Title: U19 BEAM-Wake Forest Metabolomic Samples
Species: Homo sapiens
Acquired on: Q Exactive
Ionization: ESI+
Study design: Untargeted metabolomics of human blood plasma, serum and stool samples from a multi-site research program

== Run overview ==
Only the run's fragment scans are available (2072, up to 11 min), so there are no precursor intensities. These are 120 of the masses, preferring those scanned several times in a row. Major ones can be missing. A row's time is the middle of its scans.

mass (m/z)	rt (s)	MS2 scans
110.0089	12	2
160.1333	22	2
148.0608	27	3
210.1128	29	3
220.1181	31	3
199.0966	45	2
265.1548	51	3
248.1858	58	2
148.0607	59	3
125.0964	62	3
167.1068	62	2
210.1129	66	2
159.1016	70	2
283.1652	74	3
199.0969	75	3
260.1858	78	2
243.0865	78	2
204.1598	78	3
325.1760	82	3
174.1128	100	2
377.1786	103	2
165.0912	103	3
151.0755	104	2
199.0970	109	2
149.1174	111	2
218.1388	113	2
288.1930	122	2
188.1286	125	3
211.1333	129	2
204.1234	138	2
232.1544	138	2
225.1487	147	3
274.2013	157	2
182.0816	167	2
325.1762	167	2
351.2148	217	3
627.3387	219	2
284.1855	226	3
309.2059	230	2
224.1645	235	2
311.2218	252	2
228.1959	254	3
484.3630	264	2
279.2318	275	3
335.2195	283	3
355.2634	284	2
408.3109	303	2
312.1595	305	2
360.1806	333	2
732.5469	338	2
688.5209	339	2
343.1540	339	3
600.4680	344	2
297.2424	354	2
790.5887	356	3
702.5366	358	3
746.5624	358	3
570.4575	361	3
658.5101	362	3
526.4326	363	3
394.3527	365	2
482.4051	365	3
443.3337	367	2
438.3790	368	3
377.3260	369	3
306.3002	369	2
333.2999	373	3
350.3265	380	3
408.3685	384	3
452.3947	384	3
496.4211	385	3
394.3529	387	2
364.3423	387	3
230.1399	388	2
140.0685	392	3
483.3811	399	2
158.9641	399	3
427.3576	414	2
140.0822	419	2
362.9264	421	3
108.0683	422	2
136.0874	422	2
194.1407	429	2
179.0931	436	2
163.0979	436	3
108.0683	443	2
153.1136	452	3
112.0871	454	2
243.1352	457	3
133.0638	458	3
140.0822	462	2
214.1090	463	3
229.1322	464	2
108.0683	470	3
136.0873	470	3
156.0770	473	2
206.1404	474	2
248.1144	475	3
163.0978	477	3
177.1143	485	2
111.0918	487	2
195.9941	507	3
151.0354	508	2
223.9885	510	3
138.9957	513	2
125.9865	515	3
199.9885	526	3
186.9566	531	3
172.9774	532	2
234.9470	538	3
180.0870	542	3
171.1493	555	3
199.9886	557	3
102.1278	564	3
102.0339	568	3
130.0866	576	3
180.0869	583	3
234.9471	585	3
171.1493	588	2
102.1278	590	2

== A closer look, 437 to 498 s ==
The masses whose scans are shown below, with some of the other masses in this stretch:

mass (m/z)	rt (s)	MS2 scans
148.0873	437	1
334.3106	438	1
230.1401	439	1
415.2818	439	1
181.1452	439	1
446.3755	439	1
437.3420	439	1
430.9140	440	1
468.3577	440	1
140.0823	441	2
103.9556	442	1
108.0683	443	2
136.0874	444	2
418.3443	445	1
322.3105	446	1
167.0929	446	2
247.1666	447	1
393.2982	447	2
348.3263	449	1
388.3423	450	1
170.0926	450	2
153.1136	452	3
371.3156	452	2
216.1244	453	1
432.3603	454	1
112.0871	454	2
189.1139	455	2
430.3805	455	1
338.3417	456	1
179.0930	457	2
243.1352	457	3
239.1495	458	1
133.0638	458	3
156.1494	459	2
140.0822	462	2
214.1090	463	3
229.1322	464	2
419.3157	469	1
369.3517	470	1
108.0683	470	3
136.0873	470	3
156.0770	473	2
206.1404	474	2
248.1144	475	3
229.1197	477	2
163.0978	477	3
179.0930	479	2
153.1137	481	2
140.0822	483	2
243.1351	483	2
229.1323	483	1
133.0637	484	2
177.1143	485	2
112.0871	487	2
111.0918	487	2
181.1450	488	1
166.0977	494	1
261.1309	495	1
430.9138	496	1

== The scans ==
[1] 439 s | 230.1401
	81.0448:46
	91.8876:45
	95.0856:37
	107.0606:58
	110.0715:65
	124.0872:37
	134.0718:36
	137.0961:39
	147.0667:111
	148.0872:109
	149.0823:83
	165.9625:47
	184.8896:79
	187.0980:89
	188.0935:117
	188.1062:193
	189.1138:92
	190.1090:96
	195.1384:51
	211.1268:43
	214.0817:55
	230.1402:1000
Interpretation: Tentative composition C12H16N5+.
Peak formulas, by exact mass:
  m/z 230.1402 C12H16N5+ (precursor)
  m/z 190.1090 C9H12N5+ (loss of C3H4)
  m/z 189.1138 C10H13N4+ (loss of C2H3N)
  m/z 188.1062 C10H12N4+•
  m/z 188.0935 C9H10N5+ (loss of C3H6)
  m/z 187.0980 C10H11N4+ (loss of C2H5N)
  m/z 149.0823 C7H9N4+ (loss of C5H7N)
  m/z 148.0872 C8H10N3+ (loss of C4H6N2)
  m/z 147.0667 C7H7N4+ (loss of C5H9N)
  m/z 134.0718 C7H8N3+ (loss of C5H8N2)
  m/z 124.0872 C6H10N3+
  m/z 110.0715 C5H8N3+
  m/z 107.0606 C6H7N2+
  m/z 95.0856 C7H11+
  m/z 81.0448 C4H5N2+

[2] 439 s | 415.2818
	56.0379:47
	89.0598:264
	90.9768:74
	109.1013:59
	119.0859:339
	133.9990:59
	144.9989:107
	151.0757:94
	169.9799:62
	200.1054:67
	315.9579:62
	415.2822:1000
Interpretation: Ion C24H40NaO4+, likely [M+Na]+ of C24H40O4; structure open. This ion alone may not settle the call.
Peak formulas, by exact mass:
  m/z 415.2822 C24H40NaO4+ (precursor)
  m/z 151.0757 C9H11O2+
  m/z 119.0859 C9H11+
  m/z 109.1013 C8H13+

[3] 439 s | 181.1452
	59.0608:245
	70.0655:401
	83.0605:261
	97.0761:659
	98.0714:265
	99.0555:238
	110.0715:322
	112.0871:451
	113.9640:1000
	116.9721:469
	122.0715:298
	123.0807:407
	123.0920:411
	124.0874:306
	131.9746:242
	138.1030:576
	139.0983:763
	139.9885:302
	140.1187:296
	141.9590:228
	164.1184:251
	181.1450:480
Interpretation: Tentative composition C9H17N4+. The call may need more than this one scan.
Peak formulas, by exact mass:
  m/z 181.1450 C9H17N4+ (precursor)
  m/z 164.1184 C9H14N3+ (loss of NH3)
  m/z 140.1187 C7H14N3+ (loss of C2H3N)
  m/z 139.0983 C6H11N4+ (loss of C3H6)
  m/z 138.1030 C7H12N3+ (loss of C2H5N)
  m/z 124.0874 C6H10N3+ (loss of C3H7N)
  m/z 123.0920 C7H11N2+ (loss of C2H6N2)
  m/z 122.0715 C6H8N3+ (loss of C3H9N)
  m/z 112.0871 C5H10N3+ (loss of C4H7N)
  m/z 110.0715 C5H8N3+ (loss of C4H9N)
  m/z 98.0714 C4H8N3+ (loss of C5H9N)
  m/z 97.0761 C5H9N2+ (loss of C4H8N2)
  m/z 83.0605 C4H7N2+ (loss of C5H10N2)
  m/z 70.0655 C4H8N+
  m/z 59.0608 C2H7N2+

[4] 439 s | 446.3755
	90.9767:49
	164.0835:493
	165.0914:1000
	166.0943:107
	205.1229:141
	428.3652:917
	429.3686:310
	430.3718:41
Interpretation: Mass differences fit H2O to 428.3652. Ranked ion formulas (unconfirmed): C27H48N3O2+ 0.53; C26H53ClNO2+ 0.09. Top candidate: [M+H]+ of C27H47N3O2. Under C27H48N3O2+: fragment formulas: 428.3652 C27H46N3O+, 205.1229 C13H17O2+, 165.0914 C10H13O2+. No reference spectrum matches.

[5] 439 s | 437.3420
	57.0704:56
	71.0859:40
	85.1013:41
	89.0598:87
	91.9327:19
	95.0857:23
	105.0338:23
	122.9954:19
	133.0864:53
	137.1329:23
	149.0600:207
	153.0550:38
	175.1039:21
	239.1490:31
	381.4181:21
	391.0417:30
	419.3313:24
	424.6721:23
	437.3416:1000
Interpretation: [M+H]+ of C30H44O2; a weak lead is 2-phytyl-1,4-naphthoquinone, CC(=CCC1=CC(=O)c2ccccc2C1=O)CCCC(C)CCCC(C)CCCC(C)C or something close to it.
Peak formulas, by exact mass:
  m/z 437.3416 C30H45O2+ (precursor)
  m/z 419.3313 C30H43O+ (loss of H2O)
  m/z 149.0600 C9H9O2+
  m/z 137.1329 C10H17+
  m/z 105.0338 C7H5O+
  m/z 95.0857 C7H11+
  m/z 85.1013 C6H13+
  m/z 71.0859 C5H11+
  m/z 57.0704 C4H9+

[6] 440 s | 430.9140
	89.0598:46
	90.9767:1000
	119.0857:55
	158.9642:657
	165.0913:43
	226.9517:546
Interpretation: Reads as salt cluster ion.

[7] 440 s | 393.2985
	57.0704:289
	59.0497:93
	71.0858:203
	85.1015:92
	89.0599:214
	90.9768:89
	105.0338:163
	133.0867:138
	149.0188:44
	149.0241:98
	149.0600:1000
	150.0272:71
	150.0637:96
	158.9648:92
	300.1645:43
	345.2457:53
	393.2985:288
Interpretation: Tentative composition C22H42NaO4+. A better scan would help confirm this.
Peak formulas, by exact mass:
  m/z 393.2985 C22H42NaO4+ (precursor)
  m/z 105.0338 C7H5O+
  m/z 85.1015 C6H13+
  m/z 71.0858 C5H11+
  m/z 59.0497 C3H7O+
  m/z 57.0704 C4H9+

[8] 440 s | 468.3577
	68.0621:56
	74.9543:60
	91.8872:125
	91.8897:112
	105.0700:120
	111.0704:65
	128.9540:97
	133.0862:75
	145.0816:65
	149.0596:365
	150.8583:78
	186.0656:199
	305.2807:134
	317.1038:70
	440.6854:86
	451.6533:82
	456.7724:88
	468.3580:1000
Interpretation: Small ions: 133.0862 C6H13O3+, 105.0700 C8H9+. Often a marker: 133.0862 (polyethylene glycol unit); isomers are possible. No confident formula. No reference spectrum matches.

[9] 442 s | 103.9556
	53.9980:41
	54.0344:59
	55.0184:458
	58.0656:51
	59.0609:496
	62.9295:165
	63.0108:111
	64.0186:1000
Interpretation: No confident formula. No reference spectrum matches.

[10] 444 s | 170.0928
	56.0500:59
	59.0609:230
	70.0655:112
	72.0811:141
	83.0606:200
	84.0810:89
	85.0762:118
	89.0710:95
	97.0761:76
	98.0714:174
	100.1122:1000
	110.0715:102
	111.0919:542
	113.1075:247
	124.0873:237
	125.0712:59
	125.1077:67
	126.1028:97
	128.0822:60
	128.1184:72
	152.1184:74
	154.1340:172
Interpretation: Ion C7H12N3O2+, likely [M+H]+ of C7H11N3O2; structure open.
Peak formulas, by exact mass:
  m/z 128.0822 C5H10N3O+ (loss of C2H2O)
  m/z 126.1028 C6H12N3+ (loss of CO2)
  m/z 125.0712 C6H9N2O+ (loss of CH3NO)
  m/z 124.0873 C6H10N3+ (loss of CH2O2)
  m/z 111.0919 C6H11N2+ (loss of CHNO2)
  m/z 110.0715 C5H8N3+ (loss of C2H4O2)
  m/z 98.0714 C4H8N3+ (loss of C3H4O2)
  m/z 97.0761 C5H9N2+ (loss of C2H3NO2)
  m/z 89.0710 C3H9N2O+ (loss of C4H3NO)
  m/z 85.0762 C4H9N2+ (loss of C3H3NO2)
  m/z 84.0810 C5H10N+ (loss of C2H2N2O2)
  m/z 83.0606 C4H7N2+ (loss of C3H5NO2)
  m/z 72.0811 C4H10N+ (loss of C3H2N2O2)
  m/z 70.0655 C4H8N+
  m/z 59.0609 C2H7N2+
  m/z 56.0500 C3H6N+
Structure candidates, most likely first:
  1-Methyl-L-histidine, Cn1cnc(CC(N)C(=O)O)c1 as [M+H]+ (0.06)
  3-methylhistidine, C[n+]1c[nH]cc1CC(N)C(=O)O as [M+H]+ (0.06)
  2-(1H-imidazol-5-ylmethylamino)propanoic acid, CC(NCc1cnc[nH]1)C(=O)O as [M+H]+ (0.04)
  none of these (0.84)

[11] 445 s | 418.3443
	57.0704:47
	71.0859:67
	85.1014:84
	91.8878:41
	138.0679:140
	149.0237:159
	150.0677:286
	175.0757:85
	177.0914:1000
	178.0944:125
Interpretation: Small ions: 85.1014 C6H13+, 71.0859 C5H11+. Ranked ion formulas (unconfirmed): C23H49NO3P+ 0.26. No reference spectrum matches.

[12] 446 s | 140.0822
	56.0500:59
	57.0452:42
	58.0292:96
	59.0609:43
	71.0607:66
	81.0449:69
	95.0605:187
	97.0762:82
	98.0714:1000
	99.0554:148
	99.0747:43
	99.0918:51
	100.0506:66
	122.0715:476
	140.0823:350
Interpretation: Ion C6H10N3O+, likely [M+H]+ of C6H9N3O; structure open.
Peak formulas, by exact mass:
  m/z 140.0823 C6H10N3O+ (precursor)
  m/z 122.0715 C6H8N3+ (loss of H2O)
  m/z 100.0506 C3H6N3O+ (loss of C3H4)
  m/z 99.0554 C4H7N2O+ (loss of C2H3N)
  m/z 98.0714 C4H8N3+ (loss of C2H2O)
  m/z 97.0762 C5H9N2+ (loss of HNCO)
  m/z 95.0605 C5H7N2+ (loss of CH3NO)
  m/z 81.0449 C4H5N2+ (loss of C2H5NO)
  m/z 71.0607 C3H7N2+ (loss of C3H3NO)
  m/z 59.0609 C2H7N2+ (loss of C4H3NO)
  m/z 58.0292 C2H4NO+ (loss of C4H6N2)
  m/z 57.0452 C2H5N2+ (loss of C4H5NO)
  m/z 56.0500 C3H6N+ (loss of C3H4N2O)

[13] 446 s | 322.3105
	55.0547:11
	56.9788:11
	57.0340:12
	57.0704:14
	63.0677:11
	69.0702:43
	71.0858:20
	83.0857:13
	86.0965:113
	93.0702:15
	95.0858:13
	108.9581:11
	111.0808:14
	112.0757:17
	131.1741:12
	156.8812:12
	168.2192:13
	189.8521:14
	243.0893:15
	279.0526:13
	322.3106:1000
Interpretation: Tentative composition C21H40NO+.
Peak formulas, by exact mass:
  m/z 322.3106 C21H40NO+ (precursor)
  m/z 112.0757 C6H10NO+
  m/z 111.0808 C7H11O+
  m/z 95.0858 C7H11+
  m/z 93.0702 C7H9+
  m/z 86.0965 C5H12N+
  m/z 83.0857 C6H11+
  m/z 71.0858 C5H11+
  m/z 69.0702 C5H9+
  m/z 57.0704 C4H9+
  m/z 57.0340 C3H5O+
  m/z 55.0547 C4H7+

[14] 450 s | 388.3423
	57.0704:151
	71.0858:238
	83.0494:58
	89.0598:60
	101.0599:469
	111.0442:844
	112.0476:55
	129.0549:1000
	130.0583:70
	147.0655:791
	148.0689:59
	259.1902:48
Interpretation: [M+NH4]+ of C22H42O4: Di(2-ethylhexyl) adipate, CCCCC(CC)COC(=O)CCCCC(=O)OCC(CC)CCCC.
Peak formulas, by exact mass:
  m/z 259.1902 C14H27O4+
  m/z 147.0655 C6H11O4+
  m/z 129.0549 C6H9O3+
  m/z 111.0442 C6H7O2+
  m/z 101.0599 C5H9O2+
  m/z 83.0494 C5H7O+
  m/z 71.0858 C5H11+
  m/z 57.0704 C4H9+
Structure candidates for C22H42O4 [M+NH4]+, most likely first:
  Di(2-ethylhexyl) adipate, CCCCC(CC)COC(=O)CCCCC(=O)OCC(CC)CCCC (0.92)
  none of these (0.08)

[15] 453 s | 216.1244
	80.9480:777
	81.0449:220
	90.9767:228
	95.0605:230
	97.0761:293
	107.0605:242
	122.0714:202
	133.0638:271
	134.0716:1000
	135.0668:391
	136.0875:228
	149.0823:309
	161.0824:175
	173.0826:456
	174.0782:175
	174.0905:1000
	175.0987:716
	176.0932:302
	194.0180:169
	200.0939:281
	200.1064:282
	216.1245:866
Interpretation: The ion is C11H14N5+. A better scan would help confirm this.
Peak formulas, by exact mass:
  m/z 216.1245 C11H14N5+ (precursor)
  m/z 200.1064 C11H12N4+•
  m/z 200.0939 C10H10N5+ (loss of CH4)
  m/z 175.0987 C9H11N4+ (loss of C2H3N)
  m/z 174.0905 C9H10N4+•
  m/z 174.0782 C8H8N5+ (loss of C3H6)
  m/z 173.0826 C9H9N4+ (loss of C2H5N)
  m/z 161.0824 C8H9N4+ (loss of C3H5N)
  m/z 149.0823 C7H9N4+ (loss of C4H5N)
  m/z 136.0875 C7H10N3+ (loss of C4H4N2)
  m/z 135.0668 C6H7N4+ (loss of C5H7N)
  m/z 134.0716 C7H8N3+ (loss of C4H6N2)
  m/z 133.0638 C7H7N3+•
  m/z 122.0714 C6H8N3+ (loss of C5H6N2)
  m/z 107.0605 C6H7N2+
  m/z 97.0761 C5H9N2+
  m/z 95.0605 C5H7N2+
  m/z 81.0449 C4H5N2+

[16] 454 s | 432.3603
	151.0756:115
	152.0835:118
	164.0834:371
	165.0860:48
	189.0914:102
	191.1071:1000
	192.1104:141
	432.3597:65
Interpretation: Small ions: 151.0756 C9H11O2+. Ranked ion formulas (unconfirmed): C24H51NO3P+ 0.21. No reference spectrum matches.

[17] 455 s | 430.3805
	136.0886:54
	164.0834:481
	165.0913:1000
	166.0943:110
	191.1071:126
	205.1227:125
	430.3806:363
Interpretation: Small ions: 165.0913 C10H13O2+. No confident formula. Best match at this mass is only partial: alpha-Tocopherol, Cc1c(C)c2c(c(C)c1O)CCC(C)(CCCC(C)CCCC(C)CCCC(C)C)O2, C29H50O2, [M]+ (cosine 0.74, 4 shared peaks).

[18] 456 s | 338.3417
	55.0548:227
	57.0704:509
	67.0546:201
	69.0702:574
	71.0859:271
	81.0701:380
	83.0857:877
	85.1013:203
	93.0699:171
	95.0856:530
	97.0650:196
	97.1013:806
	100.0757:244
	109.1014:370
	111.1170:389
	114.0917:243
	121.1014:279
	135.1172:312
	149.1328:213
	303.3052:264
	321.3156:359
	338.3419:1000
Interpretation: Ion C22H44NO+, likely [M+H]+ of C22H43NO; structure open.
Peak formulas, by exact mass:
  m/z 338.3419 C22H44NO+ (precursor)
  m/z 321.3156 C22H41O+ (loss of NH3)
  m/z 303.3052 C22H39+ (loss of H2O + NH3)
  m/z 149.1328 C11H17+
  m/z 135.1172 C10H15+
  m/z 121.1014 C9H13+
  m/z 114.0917 C6H12NO+
  m/z 111.1170 C8H15+
  m/z 109.1014 C8H13+
  m/z 100.0757 C5H10NO+
  m/z 97.1013 C7H13+
  m/z 97.0650 C6H9O+
  m/z 95.0856 C7H11+
  m/z 93.0699 C7H9+
  m/z 85.1013 C6H13+
  m/z 83.0857 C6H11+
  m/z 81.0701 C6H9+
  m/z 71.0859 C5H11+
  m/z 69.0702 C5H9+
  m/z 67.0546 C5H7+
  m/z 57.0704 C4H9+
  m/z 55.0548 C4H7+

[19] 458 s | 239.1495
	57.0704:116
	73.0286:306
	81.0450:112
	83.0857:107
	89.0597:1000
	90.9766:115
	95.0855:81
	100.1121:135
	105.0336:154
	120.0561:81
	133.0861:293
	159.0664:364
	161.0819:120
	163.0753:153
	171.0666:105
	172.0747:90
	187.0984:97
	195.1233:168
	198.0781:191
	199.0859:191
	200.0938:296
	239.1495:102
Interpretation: [M+H]+ of C10H22O6; best candidate, uncertain: pentaethylene glycol, OCCOCCOCCOCCOCCO.
Peak formulas, by exact mass:
  m/z 239.1495 C10H23O6+ (precursor)
  m/z 195.1233 C8H19O5+ (loss of C2H4O)
  m/z 161.0819 C7H13O4+
  m/z 133.0861 C6H13O3+
  m/z 105.0336 C7H5O+
  m/z 95.0855 C7H11+
  m/z 89.0597 C4H9O2+
  m/z 83.0857 C6H11+
  m/z 73.0286 C3H5O2+
  m/z 57.0704 C4H9+
Structure candidates for C10H22O6 [M+H]+, most likely first:
  pentaethylene glycol, OCCOCCOCCOCCOCCO (0.59)
  none of these (0.41)

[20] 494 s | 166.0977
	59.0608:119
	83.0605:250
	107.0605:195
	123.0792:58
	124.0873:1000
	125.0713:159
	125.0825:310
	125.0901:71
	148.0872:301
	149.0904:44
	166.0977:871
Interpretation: Ion C8H12N3O+, likely [M+H]+ of C8H11N3O; structure open.
Peak formulas, by exact mass:
  m/z 166.0977 C8H12N3O+ (precursor)
  m/z 148.0872 C8H10N3+ (loss of H2O)
  m/z 125.0713 C6H9N2O+ (loss of C2H3N)
  m/z 124.0873 C6H10N3+ (loss of C2H2O)
  m/z 107.0605 C6H7N2+ (loss of C2H5NO)
  m/z 83.0605 C4H7N2+ (loss of C4H5NO)
  m/z 59.0608 C2H7N2+
Structure candidates for C8H11N3O [M+H]+, most likely first:
  N-(2,5-dimethylpyrimidin-4-yl)acetamide, CC(=O)Nc1nc(C)ncc1C (in silico) (0.09)
  CC(=O)Nc1cnc(C)nc1C (in silico) (0.04)
  CC(=O)Nc1nc(C)cnc1C (in silico) (0.04)
  none of these (0.83)

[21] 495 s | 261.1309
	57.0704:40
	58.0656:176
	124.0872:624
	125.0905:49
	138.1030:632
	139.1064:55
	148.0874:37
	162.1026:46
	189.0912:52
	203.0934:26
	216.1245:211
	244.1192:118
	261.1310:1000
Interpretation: Tentative composition C10H22NaO6+. This ion alone may not settle the call.

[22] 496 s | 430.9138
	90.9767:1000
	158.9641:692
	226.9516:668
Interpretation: Reads as salt cluster ion.

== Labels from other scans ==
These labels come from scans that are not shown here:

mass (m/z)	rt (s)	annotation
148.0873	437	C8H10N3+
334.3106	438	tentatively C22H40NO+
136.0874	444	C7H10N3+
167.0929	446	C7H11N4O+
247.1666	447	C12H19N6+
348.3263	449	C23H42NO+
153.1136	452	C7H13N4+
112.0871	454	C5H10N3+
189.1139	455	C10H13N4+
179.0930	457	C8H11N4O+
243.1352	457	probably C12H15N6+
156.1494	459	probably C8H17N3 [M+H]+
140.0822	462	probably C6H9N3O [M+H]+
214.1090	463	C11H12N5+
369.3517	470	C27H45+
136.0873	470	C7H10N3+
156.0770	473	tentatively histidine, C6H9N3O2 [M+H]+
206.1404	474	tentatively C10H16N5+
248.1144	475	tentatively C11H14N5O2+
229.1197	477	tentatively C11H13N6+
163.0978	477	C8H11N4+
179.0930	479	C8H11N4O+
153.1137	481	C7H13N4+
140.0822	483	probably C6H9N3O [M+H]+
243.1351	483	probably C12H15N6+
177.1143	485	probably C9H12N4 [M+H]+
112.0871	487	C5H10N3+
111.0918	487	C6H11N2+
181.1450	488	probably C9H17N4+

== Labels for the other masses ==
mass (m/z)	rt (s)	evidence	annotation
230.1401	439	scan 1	tentatively C12H16N5+
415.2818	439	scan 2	probably C24H40O4 [M+Na]+
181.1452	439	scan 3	tentatively C9H17N4+
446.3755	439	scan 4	unassigned
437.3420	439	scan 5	tentatively 2-phytyl-1,4-naphthoquinone or an isomer, C30H44O2 [M+H]+
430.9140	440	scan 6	probably a salt cluster ion
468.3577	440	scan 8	unassigned
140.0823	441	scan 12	probably C6H9N3O [M+H]+
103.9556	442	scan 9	unassigned
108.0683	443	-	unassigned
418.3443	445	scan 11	unassigned
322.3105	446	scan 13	tentatively C21H40NO+
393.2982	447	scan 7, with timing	probably [M+Na]+ of the molecule that gives 388.3423 (Di(2-ethylhexyl) adipate), usually a lab contaminant
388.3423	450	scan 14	Di(2-ethylhexyl) adipate, C22H42O4 [M+NH4]+, usually a lab contaminant
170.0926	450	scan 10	probably C7H11N3O2 [M+H]+
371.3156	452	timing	probably [M+H]+ of the molecule that gives 388.3423 (Di(2-ethylhexyl) adipate), usually a lab contaminant
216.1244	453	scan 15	probably C11H14N5+
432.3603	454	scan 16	unassigned
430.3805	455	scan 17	unassigned
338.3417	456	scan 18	probably C22H43NO [M+H]+
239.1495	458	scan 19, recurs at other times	tentatively pentaethylene glycol, C10H22O6 [M+H]+, usually a lab contaminant (perhaps background, or a peak's tail)
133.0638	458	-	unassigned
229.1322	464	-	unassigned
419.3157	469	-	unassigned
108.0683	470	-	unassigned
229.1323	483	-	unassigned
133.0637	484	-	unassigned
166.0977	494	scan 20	probably C8H11N3O [M+H]+
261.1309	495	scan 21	tentatively C10H22NaO6+
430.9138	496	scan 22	probably a salt cluster ion

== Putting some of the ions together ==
- At 450 s, 3 masses probably come from one molecule, Di(2-ethylhexyl) adipate (C22H42O4), usually a lab contaminant: 388.3423 [M+NH4]+, 371.3156 [M+H]+ and 393.2982 [M+Na]+.